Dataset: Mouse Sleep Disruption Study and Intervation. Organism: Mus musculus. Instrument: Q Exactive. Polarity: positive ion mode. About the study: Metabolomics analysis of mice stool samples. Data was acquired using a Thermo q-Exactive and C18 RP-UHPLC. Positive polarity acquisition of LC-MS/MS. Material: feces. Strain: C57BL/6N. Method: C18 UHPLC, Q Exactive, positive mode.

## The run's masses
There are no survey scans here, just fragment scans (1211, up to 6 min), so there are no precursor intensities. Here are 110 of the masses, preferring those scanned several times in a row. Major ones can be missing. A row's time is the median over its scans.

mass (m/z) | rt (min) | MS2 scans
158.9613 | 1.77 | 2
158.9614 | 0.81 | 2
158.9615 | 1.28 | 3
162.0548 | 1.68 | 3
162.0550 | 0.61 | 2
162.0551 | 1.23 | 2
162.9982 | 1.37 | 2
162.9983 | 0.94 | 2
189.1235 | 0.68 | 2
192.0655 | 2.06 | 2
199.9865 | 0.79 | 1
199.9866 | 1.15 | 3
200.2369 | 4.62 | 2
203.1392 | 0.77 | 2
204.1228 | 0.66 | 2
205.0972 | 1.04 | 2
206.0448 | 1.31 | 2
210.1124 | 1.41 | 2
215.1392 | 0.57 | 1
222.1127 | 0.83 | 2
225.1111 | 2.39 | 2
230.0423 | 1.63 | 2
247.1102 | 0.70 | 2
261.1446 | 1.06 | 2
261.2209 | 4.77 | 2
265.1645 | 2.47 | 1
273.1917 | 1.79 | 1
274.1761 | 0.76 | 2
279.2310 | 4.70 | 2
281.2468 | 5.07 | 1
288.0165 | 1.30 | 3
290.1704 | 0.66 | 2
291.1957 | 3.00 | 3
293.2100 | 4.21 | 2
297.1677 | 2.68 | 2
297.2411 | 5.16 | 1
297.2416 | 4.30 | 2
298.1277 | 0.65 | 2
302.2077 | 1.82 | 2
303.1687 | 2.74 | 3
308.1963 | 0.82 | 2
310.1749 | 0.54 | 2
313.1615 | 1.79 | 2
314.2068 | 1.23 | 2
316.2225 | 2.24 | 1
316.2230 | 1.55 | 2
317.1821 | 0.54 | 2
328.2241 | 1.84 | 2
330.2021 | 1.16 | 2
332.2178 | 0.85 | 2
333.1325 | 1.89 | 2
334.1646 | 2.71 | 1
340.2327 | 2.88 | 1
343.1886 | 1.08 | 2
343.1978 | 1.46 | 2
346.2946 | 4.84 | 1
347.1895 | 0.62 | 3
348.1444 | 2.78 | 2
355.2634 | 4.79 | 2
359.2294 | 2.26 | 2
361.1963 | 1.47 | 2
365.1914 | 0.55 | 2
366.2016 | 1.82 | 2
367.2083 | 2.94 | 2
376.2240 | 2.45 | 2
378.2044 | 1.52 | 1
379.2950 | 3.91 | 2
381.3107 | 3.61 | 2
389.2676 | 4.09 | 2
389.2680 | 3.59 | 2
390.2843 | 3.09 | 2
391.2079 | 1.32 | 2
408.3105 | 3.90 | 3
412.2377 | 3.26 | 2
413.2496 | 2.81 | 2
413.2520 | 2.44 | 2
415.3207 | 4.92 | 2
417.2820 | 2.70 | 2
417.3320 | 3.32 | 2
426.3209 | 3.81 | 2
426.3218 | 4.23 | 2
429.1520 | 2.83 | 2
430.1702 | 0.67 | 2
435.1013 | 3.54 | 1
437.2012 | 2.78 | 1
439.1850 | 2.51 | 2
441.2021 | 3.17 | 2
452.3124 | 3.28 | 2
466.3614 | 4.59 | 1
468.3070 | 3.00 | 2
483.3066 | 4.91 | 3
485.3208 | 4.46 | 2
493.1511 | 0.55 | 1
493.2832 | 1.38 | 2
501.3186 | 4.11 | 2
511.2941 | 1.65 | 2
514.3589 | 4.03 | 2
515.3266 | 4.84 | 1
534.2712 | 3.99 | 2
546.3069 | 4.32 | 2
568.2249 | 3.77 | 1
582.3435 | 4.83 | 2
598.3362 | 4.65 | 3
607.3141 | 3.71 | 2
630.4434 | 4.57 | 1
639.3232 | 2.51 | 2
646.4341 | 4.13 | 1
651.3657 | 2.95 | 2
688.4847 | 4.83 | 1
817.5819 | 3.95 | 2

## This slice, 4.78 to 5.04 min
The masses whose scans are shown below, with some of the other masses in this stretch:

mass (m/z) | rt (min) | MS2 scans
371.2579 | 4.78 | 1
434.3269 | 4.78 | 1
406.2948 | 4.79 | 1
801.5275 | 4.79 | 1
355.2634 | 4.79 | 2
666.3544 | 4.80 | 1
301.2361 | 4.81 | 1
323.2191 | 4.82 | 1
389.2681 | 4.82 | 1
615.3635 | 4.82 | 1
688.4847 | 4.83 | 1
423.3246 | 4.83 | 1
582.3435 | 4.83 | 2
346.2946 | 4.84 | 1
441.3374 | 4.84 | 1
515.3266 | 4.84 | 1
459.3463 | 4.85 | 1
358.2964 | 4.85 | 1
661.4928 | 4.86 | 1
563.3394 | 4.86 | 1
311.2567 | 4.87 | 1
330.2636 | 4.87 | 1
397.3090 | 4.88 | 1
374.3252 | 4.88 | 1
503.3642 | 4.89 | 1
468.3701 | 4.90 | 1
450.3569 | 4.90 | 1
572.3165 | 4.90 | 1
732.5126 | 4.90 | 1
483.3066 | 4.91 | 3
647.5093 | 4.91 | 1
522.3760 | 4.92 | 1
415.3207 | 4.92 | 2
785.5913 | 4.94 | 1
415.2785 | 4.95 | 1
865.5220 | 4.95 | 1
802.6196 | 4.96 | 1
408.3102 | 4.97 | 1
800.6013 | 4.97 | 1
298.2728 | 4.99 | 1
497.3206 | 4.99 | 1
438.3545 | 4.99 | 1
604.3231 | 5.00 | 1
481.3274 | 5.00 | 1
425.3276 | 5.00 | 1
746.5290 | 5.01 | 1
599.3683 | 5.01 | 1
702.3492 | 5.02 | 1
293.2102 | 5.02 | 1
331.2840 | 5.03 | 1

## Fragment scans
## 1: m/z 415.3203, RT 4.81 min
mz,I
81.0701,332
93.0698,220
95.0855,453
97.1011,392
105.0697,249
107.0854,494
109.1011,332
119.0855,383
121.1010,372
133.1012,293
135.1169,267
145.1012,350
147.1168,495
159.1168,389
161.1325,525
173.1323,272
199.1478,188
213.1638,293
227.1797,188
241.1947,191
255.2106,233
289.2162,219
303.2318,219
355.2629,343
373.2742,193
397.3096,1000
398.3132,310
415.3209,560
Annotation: The ion is C27H43O3+.
Fragment ions:
415.3209 = C27H43O3+ precursor
397.3096 = C27H41O2+ (loss of H2O)
373.2742 = C24H37O3+ (loss of C3H6)
355.2629 = C24H35O2+ (loss of C3H8O)
303.2318 = C20H31O2+
289.2162 = C19H29O2+
255.2106 = C19H27+
241.1947 = C18H25+
227.1797 = C17H23+
213.1638 = C16H21+
199.1478 = C15H19+
173.1323 = C13H17+
161.1325 = C12H17+
159.1168 = C12H15+
147.1168 = C11H15+
145.1012 = C11H13+
135.1169 = C10H15+
133.1012 = C10H13+
121.1010 = C9H13+
119.0855 = C9H11+
109.1011 = C8H13+
107.0854 = C8H11+
105.0697 = C8H9+
97.1011 = C7H13+
95.0855 = C7H11+
93.0698 = C7H9+
81.0701 = C6H9+

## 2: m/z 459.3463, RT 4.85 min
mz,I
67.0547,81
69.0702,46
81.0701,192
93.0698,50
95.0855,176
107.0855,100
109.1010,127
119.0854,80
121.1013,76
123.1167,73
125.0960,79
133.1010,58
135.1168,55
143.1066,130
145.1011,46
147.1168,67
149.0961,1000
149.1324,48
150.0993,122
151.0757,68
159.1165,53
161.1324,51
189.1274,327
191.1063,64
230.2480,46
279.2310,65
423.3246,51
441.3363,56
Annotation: The ion is C29H47O4+.
Fragment ions:
441.3363 = C29H45O3+ (loss of H2O)
423.3246 = C29H43O2+ (loss of 2 H2O)
279.2310 = C18H31O2+
191.1063 = C12H15O2+
189.1274 = C13H17O+
161.1324 = C12H17+
159.1165 = C12H15+
151.0757 = C9H11O2+
149.1324 = C11H17+
149.0961 = C10H13O+
147.1168 = C11H15+
145.1011 = C11H13+
143.1066 = C8H15O2+
135.1168 = C10H15+
133.1010 = C10H13+
125.0960 = C8H13O+
123.1167 = C9H15+
121.1013 = C9H13+
119.0854 = C9H11+
109.1010 = C8H13+
107.0855 = C8H11+
95.0855 = C7H11+
93.0698 = C7H9+
81.0701 = C6H9+
69.0702 = C5H9+
67.0547 = C5H7+

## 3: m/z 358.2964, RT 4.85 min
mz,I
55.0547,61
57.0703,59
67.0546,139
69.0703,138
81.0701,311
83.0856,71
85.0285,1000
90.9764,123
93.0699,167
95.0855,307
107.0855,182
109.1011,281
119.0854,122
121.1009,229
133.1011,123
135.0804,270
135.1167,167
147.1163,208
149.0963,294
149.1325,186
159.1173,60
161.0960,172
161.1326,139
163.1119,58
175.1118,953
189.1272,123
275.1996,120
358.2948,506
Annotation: C20H40NO4+; most likely C20H36O4 as [M+NH4]+. No structure assigned. A better scan would help confirm this.
Fragment ions:
358.2948 = C20H40NO4+ precursor
189.1272 = C13H17O+
175.1118 = C12H15O+
163.1119 = C11H15O+
161.1326 = C12H17+
161.0960 = C11H13O+
159.1173 = C12H15+
149.1325 = C11H17+
149.0963 = C10H13O+
147.1163 = C11H15+
135.1167 = C10H15+
135.0804 = C9H11O+
133.1011 = C10H13+
121.1009 = C9H13+
119.0854 = C9H11+
109.1011 = C8H13+
107.0855 = C8H11+
95.0855 = C7H11+
93.0699 = C7H9+
85.0285 = C4H5O2+
83.0856 = C6H11+
81.0701 = C6H9+
69.0703 = C5H9+
67.0546 = C5H7+
57.0703 = C4H9+
55.0547 = C4H7+

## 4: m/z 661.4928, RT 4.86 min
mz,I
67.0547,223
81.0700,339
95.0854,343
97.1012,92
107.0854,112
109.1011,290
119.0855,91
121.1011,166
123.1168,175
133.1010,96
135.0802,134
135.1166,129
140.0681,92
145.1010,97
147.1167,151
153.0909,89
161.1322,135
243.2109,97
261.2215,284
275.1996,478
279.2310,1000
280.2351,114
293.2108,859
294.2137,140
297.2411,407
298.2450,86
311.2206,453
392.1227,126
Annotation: Fragments with one fitting formula: 161.1322 C12H17+, 147.1167 C11H15+, 145.1010 C11H13+, 135.1166 C10H15+, 133.1010 C10H13+, 123.1168 C9H15+, 121.1011 C9H13+, 119.0855 C9H11+, 109.1011 C8H13+, 107.0854 C8H11+, 97.1012 C7H13+, 95.0854 C7H11+, 81.0700 C6H9+, 67.0547 C5H7+.

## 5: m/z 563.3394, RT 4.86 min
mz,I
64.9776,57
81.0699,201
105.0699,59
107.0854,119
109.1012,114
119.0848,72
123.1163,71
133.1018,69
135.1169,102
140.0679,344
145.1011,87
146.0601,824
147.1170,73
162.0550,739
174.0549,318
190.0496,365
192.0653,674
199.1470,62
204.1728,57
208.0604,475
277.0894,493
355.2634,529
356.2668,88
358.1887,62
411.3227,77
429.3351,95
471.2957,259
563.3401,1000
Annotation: The ion is C26H52NaO11+. This ion alone may not settle the call. Some main peaks are unassigned, so the spectrum may be mixed.

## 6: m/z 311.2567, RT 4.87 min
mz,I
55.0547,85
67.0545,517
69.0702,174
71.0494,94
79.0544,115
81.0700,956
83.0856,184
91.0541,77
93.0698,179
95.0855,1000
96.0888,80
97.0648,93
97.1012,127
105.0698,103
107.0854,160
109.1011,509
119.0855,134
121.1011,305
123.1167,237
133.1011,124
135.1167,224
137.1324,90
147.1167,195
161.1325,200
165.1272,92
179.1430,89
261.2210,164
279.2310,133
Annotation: The ion is C19H35O3+.
Fragment ions:
279.2310 = C18H31O2+ (loss of CH4O)
261.2210 = C18H29O+
179.1430 = C12H19O+
165.1272 = C11H17O+
161.1325 = C12H17+
147.1167 = C11H15+
137.1324 = C10H17+
135.1167 = C10H15+
133.1011 = C10H13+
123.1167 = C9H15+
121.1011 = C9H13+
119.0855 = C9H11+
109.1011 = C8H13+
107.0854 = C8H11+
105.0698 = C8H9+
97.1012 = C7H13+
97.0648 = C6H9O+
95.0855 = C7H11+
93.0698 = C7H9+
91.0541 = C7H7+
83.0856 = C6H11+
81.0700 = C6H9+
79.0544 = C6H7+
71.0494 = C4H7O+
69.0702 = C5H9+
67.0545 = C5H7+
55.0547 = C4H7+

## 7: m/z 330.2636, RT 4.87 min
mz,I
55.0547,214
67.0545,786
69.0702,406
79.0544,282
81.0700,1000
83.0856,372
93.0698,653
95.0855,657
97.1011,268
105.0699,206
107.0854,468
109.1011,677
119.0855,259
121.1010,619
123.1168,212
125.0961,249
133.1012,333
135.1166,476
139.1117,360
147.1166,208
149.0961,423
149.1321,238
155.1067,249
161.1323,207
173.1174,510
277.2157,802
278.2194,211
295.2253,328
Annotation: C18H36NO4+; most likely C18H32O4 as [M+NH4]+. No structure assigned.
Fragment ions:
295.2253 = C18H31O3+ (loss of H2O + NH3)
277.2157 = C18H29O2+ (loss of 2 H2O + NH3)
173.1174 = C9H17O3+
161.1323 = C12H17+
155.1067 = C9H15O2+
149.1321 = C11H17+
149.0961 = C10H13O+
147.1166 = C11H15+
139.1117 = C9H15O+
135.1166 = C10H15+
133.1012 = C10H13+
125.0961 = C8H13O+
123.1168 = C9H15+
121.1010 = C9H13+
119.0855 = C9H11+
109.1011 = C8H13+
107.0854 = C8H11+
105.0699 = C8H9+
97.1011 = C7H13+
95.0855 = C7H11+
93.0698 = C7H9+
83.0856 = C6H11+
81.0700 = C6H9+
79.0544 = C6H7+
69.0702 = C5H9+
67.0545 = C5H7+
55.0547 = C4H7+

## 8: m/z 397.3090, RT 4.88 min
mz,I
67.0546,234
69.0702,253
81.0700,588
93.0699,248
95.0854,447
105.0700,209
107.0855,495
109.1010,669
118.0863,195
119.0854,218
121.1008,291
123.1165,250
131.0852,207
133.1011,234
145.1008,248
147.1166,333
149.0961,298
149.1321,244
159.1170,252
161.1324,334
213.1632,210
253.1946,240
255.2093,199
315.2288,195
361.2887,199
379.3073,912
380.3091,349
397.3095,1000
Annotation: The ion is C27H41O2+.
Fragment ions:
397.3095 = C27H41O2+ precursor
361.2887 = C27H37+ (loss of 2 H2O)
255.2093 = C19H27+
253.1946 = C19H25+
213.1632 = C16H21+
161.1324 = C12H17+
159.1170 = C12H15+
149.1321 = C11H17+
149.0961 = C10H13O+
147.1166 = C11H15+
145.1008 = C11H13+
133.1011 = C10H13+
131.0852 = C10H11+
123.1165 = C9H15+
121.1008 = C9H13+
119.0854 = C9H11+
109.1010 = C8H13+
107.0855 = C8H11+
105.0700 = C8H9+
95.0854 = C7H11+
93.0699 = C7H9+
81.0700 = C6H9+
69.0702 = C5H9+
67.0546 = C5H7+

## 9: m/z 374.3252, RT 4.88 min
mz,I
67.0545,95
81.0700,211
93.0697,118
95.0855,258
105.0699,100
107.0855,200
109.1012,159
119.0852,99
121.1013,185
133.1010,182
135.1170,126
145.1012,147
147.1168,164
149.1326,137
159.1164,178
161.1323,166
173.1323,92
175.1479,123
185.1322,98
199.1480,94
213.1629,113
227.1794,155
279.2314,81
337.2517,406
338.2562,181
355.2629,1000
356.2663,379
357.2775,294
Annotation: Fragments with one fitting formula: 173.1323 C13H17+, 161.1323 C12H17+, 159.1164 C12H15+, 149.1326 C11H17+, 147.1168 C11H15+, 145.1012 C11H13+, 135.1170 C10H15+, 133.1010 C10H13+, 121.1013 C9H13+, 119.0852 C9H11+, 109.1012 C8H13+, 107.0855 C8H11+, 105.0699 C8H9+, 95.0855 C7H11+, 93.0697 C7H9+, 81.0700 C6H9+, 67.0545 C5H7+.

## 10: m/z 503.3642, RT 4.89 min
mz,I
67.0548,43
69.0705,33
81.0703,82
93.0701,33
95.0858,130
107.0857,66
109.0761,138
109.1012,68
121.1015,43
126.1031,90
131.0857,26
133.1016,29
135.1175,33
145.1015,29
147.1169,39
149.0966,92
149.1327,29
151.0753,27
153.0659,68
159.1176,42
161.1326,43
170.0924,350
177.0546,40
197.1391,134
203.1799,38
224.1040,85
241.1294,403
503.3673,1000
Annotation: Fragments with one fitting formula: 161.1326 C12H17+, 159.1176 C12H15+, 149.1327 C11H17+, 149.0966 C10H13O+, 147.1169 C11H15+, 145.1015 C11H13+, 135.1175 C10H15+, 133.1016 C10H13+, 131.0857 C10H11+, 121.1015 C9H13+, 109.1012 C8H13+, 109.0761 C6H9N2+, 107.0857 C8H11+, 95.0858 C7H11+, 93.0701 C7H9+, 81.0703 C6H9+, 69.0705 C5H9+, 67.0548 C5H7+.

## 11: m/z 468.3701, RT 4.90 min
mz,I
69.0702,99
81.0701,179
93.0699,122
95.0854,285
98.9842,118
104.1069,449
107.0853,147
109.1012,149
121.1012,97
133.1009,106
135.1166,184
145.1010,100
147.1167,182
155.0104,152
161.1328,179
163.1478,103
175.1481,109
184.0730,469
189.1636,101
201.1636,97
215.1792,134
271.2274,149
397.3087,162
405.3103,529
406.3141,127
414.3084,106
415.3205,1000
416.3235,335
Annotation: Fragments with one fitting formula: 163.1478 C12H19+, 161.1328 C12H17+, 147.1167 C11H15+, 145.1010 C11H13+, 135.1166 C10H15+, 133.1009 C10H13+, 121.1012 C9H13+, 109.1012 C8H13+, 107.0853 C8H11+, 104.1069 C5H14NO+, 95.0854 C7H11+, 93.0699 C7H9+, 81.0701 C6H9+, 69.0702 C5H9+.

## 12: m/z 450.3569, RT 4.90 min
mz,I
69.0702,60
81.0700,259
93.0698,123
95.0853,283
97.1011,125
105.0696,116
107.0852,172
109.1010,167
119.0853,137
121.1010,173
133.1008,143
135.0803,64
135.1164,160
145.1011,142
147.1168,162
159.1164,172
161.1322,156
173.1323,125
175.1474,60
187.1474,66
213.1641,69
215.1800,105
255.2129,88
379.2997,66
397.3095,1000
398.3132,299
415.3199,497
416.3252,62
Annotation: C27H48NO4+; most likely C27H44O4 as [M+NH4]+. No structure assigned.
Candidates for C27H44O4 [M+NH4]+, with the chance of each:
3beta,7alpha-Dihydroxy-5-cholestenoate, CC(CCCC(C)C1CCC2C3C(O)C=C4CC(O)CCC4(C)C3CCC12C)C(=O)O, p=17%
CC(CCCC(C)C1CCC2C3=CCC4CC(O)CCC4(C)C3CC(O)C21C)C(=O)O (in silico), p=3%
not listed, p=80%
Fragment ions:
415.3199 = C27H43O3+ (loss of H2O + NH3)
397.3095 = C27H41O2+ (loss of 2 H2O + NH3)
379.2997 = C27H39O+
215.1800 = C16H23+
213.1641 = C16H21+
187.1474 = C14H19+
175.1474 = C13H19+
173.1323 = C13H17+
161.1322 = C12H17+
159.1164 = C12H15+
147.1168 = C11H15+
145.1011 = C11H13+
135.1164 = C10H15+
135.0803 = C9H11O+
133.1008 = C10H13+
121.1010 = C9H13+
119.0853 = C9H11+
109.1010 = C8H13+
107.0852 = C8H11+
105.0696 = C8H9+
97.1011 = C7H13+
95.0853 = C7H11+
93.0698 = C7H9+
81.0700 = C6H9+
69.0702 = C5H9+

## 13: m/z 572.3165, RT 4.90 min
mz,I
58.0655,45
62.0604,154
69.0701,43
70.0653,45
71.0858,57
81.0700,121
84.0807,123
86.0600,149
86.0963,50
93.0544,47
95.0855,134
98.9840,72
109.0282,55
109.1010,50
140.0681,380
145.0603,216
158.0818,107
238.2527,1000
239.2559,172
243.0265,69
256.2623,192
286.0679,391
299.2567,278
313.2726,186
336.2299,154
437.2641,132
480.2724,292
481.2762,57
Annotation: Fragments with one fitting formula: 158.0818 C7H12NO3+, 145.0603 C5H9N2O3+, 109.1010 C8H13+, 95.0855 C7H11+, 86.0600 C4H8NO+, 84.0807 C5H10N+, 81.0700 C6H9+, 71.0858 C5H11+, 62.0604 C2H8NO+.

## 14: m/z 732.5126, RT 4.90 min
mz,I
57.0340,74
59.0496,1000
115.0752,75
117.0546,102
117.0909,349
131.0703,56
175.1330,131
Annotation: Fragments with one fitting formula: 117.0546 C5H9O3+, 59.0496 C3H7O+, 57.0340 C3H5O+. Ranked ion formulas (unconfirmed): C39H75NO9P+ 0.13.

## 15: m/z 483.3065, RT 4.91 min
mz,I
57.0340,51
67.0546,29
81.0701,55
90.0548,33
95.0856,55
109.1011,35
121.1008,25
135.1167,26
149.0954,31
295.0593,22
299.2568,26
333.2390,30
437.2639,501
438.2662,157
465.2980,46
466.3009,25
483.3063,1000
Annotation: A weak lead: LPG O-17:1, C23H47O8P, [M+H]+. A better scan would help confirm this.
Fragment ions:
483.3063 = C23H48O8P+ precursor
465.2980 = C23H46O7P+ (loss of H2O)
437.2639 = C21H42O7P+ (loss of C2H6O)
299.2568 = C18H35O3+
149.0954 = C10H13O+
135.1167 = C10H15+
121.1008 = C9H13+
109.1011 = C8H13+
95.0856 = C7H11+
81.0701 = C6H9+
67.0546 = C5H7+
57.0340 = C3H5O+

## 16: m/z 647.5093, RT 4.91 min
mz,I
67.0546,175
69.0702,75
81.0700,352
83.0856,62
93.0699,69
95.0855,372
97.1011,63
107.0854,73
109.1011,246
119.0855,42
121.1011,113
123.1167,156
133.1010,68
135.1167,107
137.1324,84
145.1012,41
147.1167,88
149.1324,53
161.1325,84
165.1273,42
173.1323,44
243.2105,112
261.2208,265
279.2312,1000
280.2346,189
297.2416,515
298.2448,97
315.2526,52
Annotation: Ion formula probably C36H71O9+. This ion alone may not settle the call.
Fragment ions:
315.2526 = C18H35O4+
297.2416 = C18H33O3+
279.2312 = C18H31O2+
261.2208 = C18H29O+
243.2105 = C18H27+
173.1323 = C13H17+
165.1273 = C11H17O+
161.1325 = C12H17+
149.1324 = C11H17+
147.1167 = C11H15+
145.1012 = C11H13+
137.1324 = C10H17+
135.1167 = C10H15+
133.1010 = C10H13+
123.1167 = C9H15+
121.1011 = C9H13+
119.0855 = C9H11+
109.1011 = C8H13+
107.0854 = C8H11+
97.1011 = C7H13+
95.0855 = C7H11+
93.0699 = C7H9+
83.0856 = C6H11+
81.0700 = C6H9+
69.0702 = C5H9+
67.0546 = C5H7+

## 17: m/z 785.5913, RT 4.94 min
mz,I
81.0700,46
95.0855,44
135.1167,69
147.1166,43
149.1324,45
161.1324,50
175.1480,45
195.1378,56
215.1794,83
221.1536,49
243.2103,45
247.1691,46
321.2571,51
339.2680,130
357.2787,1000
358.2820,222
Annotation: The ion is C48H81O8+.
Fragment ions:
357.2787 = C24H37O2+
339.2680 = C24H35O+
321.2571 = C24H33+
247.1691 = C16H23O2+
243.2103 = C18H27+
221.1536 = C14H21O2+
215.1794 = C16H23+
195.1378 = C12H19O2+
175.1480 = C13H19+
161.1324 = C12H17+
149.1324 = C11H17+
147.1166 = C11H15+
135.1167 = C10H15+
95.0855 = C7H11+
81.0700 = C6H9+

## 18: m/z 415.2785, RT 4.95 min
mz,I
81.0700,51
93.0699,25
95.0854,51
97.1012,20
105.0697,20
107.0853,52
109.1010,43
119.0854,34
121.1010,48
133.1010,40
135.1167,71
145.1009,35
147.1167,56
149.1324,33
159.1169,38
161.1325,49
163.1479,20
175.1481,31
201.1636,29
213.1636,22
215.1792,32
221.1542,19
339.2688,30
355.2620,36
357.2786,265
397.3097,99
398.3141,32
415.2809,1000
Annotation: [M+Na]+ of C24H40O4; probably ChenoDeoxyCholic acid, CC(CCC(=O)O)C1CCC2C3C(O)CC4CC(O)CCC4(C)C3CCC12C or a near isomer.
Fragment ions:
415.2809 = C24H40NaO4+ precursor
339.2688 = C24H35O+
221.1542 = C14H21O2+
215.1792 = C16H23+
213.1636 = C16H21+
201.1636 = C15H21+
175.1481 = C13H19+
163.1479 = C12H19+
161.1325 = C12H17+
159.1169 = C12H15+
149.1324 = C11H17+
147.1167 = C11H15+
145.1009 = C11H13+
135.1167 = C10H15+
133.1010 = C10H13+
121.1010 = C9H13+
119.0854 = C9H11+
109.1010 = C8H13+
107.0853 = C8H11+
105.0697 = C8H9+
97.1012 = C7H13+
95.0854 = C7H11+
93.0699 = C7H9+
81.0700 = C6H9+

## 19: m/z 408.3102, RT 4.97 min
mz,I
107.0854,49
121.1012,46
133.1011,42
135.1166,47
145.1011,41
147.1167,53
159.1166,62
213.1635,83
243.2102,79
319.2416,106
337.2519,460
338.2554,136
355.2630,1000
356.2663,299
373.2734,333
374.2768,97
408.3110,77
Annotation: The ion is C24H42NO4+. Likely class: Steroids and steroid derivatives.
Fragment ions:
408.3110 = C24H42NO4+ precursor
373.2734 = C24H37O3+ (loss of H2O + NH3)
355.2630 = C24H35O2+ (loss of 2 H2O + NH3)
337.2519 = C24H33O+
319.2416 = C24H31+
243.2102 = C18H27+
213.1635 = C16H21+
159.1166 = C12H15+
147.1167 = C11H15+
145.1011 = C11H13+
135.1166 = C10H15+
133.1011 = C10H13+
121.1012 = C9H13+
107.0854 = C8H11+

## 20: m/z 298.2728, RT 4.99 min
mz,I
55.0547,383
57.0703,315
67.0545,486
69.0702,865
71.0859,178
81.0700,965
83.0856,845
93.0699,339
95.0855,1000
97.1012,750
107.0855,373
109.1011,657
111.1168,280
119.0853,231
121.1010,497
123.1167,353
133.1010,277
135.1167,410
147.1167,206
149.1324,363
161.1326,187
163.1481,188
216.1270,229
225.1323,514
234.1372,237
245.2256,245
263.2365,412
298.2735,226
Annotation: The ion is C18H36NO2+.
Fragment ions:
298.2735 = C18H36NO2+ precursor
263.2365 = C18H31O+ (loss of H2O + NH3)
245.2256 = C18H29+ (loss of 2 H2O + NH3)
163.1481 = C12H19+
161.1326 = C12H17+
149.1324 = C11H17+
147.1167 = C11H15+
135.1167 = C10H15+
133.1010 = C10H13+
123.1167 = C9H15+
121.1010 = C9H13+
119.0853 = C9H11+
111.1168 = C8H15+
109.1011 = C8H13+
107.0855 = C8H11+
97.1012 = C7H13+
95.0855 = C7H11+
93.0699 = C7H9+
83.0856 = C6H11+
81.0700 = C6H9+
71.0859 = C5H11+
69.0702 = C5H9+
67.0545 = C5H7+
57.0703 = C4H9+
55.0547 = C4H7+

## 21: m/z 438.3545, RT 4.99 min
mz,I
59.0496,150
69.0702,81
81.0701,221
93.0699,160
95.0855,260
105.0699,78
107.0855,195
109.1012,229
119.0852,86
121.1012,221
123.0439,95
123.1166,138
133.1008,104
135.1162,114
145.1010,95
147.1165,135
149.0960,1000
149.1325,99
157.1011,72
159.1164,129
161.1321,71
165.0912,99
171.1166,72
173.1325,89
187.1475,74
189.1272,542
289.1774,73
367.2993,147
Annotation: Fragments with one fitting formula: 173.1325 C13H17+, 171.1166 C13H15+, 161.1321 C12H17+, 159.1164 C12H15+, 157.1011 C12H13+, 149.1325 C11H17+, 147.1165 C11H15+, 145.1010 C11H13+, 133.1008 C10H13+, 123.1166 C9H15+, 121.1012 C9H13+, 119.0852 C9H11+, 109.1012 C8H13+, 107.0855 C8H11+, 105.0699 C8H9+, 95.0855 C7H11+, 93.0699 C7H9+, 81.0701 C6H9+, 69.0702 C5H9+, 59.0496 C3H7O+. Ranked ion formulas (unconfirmed): C26H48NO4+ 0.44.

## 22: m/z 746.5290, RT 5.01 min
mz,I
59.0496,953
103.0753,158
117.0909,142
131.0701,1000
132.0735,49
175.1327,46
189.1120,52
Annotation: C36H76NO14+; most likely C36H72O14 as [M+NH4]+. No structure assigned. Likely class: Organooxygen compounds.
Candidates for C36H72O14 [M+NH4]+, with the chance of each:
CC(O)COC(C)COC(C)COC(C)COC(C)COC(C)COC(C)COC(C)COC(C)COC(C)COC(C)COCCC(=O)O, p=16%
not listed, p=84%
Fragment ions:
189.1120 = C9H17O4+
175.1327 = C9H19O3+
131.0701 = C6H11O3+
117.0909 = C6H13O2+
103.0753 = C5H11O2+
59.0496 = C3H7O+

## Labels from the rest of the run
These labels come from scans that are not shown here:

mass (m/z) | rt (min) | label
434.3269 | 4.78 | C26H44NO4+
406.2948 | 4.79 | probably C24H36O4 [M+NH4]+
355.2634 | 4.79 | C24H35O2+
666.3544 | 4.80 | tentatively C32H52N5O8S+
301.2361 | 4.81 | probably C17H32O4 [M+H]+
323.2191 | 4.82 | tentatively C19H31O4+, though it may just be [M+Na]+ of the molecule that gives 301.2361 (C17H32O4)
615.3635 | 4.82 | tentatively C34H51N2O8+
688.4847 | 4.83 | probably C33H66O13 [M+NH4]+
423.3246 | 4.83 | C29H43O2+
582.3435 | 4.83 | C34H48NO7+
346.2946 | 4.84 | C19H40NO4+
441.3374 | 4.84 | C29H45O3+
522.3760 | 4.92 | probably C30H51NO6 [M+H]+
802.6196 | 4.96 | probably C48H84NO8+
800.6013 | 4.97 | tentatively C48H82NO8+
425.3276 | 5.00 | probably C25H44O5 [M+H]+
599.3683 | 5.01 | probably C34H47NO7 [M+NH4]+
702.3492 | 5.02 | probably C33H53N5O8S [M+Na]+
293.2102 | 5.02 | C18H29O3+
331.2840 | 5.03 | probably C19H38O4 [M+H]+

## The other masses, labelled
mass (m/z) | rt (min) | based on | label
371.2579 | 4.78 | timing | probably [M+H-H2O]+ of the molecule that gives 406.2948 (C24H36O4)
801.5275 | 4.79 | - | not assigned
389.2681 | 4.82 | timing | probably [M+H]+ of the molecule that gives 406.2948 (C24H36O4)
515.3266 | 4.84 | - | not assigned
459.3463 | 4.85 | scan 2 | C29H47O4+
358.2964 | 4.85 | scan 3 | probably C20H36O4 [M+NH4]+
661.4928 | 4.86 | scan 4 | not assigned
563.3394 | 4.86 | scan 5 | probably C26H52NaO11+ (the spectrum may be mixed)
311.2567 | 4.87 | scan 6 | C19H35O3+
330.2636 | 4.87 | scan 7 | probably C18H32O4 [M+NH4]+
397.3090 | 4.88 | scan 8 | C27H41O2+
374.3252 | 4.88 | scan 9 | not assigned
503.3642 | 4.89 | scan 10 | not assigned
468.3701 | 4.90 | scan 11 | not assigned
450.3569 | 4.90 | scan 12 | probably C27H44O4 [M+NH4]+
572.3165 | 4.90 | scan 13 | not assigned
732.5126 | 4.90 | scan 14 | not assigned
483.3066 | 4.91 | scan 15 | tentatively LPG O-17:1, C23H47O8P [M+H]+
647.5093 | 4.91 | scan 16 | tentatively C36H71O9+
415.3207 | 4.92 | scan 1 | C27H43O3+
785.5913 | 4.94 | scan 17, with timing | probably [2M+H]+ of the molecule that gives 415.2785 (likely ChenoDeoxyCholic acid or an isomer)
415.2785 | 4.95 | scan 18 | likely ChenoDeoxyCholic acid or an isomer, C24H40O4 [M+Na]+
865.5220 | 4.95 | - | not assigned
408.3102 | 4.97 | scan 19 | C24H42NO4+
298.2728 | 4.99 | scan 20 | C18H36NO2+
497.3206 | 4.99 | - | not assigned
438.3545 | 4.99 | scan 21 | not assigned
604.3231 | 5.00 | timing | probably [M+Na]+ of the molecule that gives 599.3683 (C34H47NO7)
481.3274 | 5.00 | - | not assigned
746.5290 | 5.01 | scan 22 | probably C36H72O14 [M+NH4]+

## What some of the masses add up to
- At 4.79 min, 3 masses probably come from one molecule, C24H36O4: 406.2948 [M+NH4]+, 389.2681 [M+H]+ and 371.2579 [M+H-H2O]+.
- At 4.95 min, 2 masses probably come from one molecule, likely ChenoDeoxyCholic acid or an isomer (C24H40O4): 415.2785 [M+Na]+ and 785.5913 [2M+H]+.
- At 5.01 min, 2 masses probably come from one molecule, C34H47NO7: 599.3683 [M+NH4]+ and 604.3231 [M+Na]+.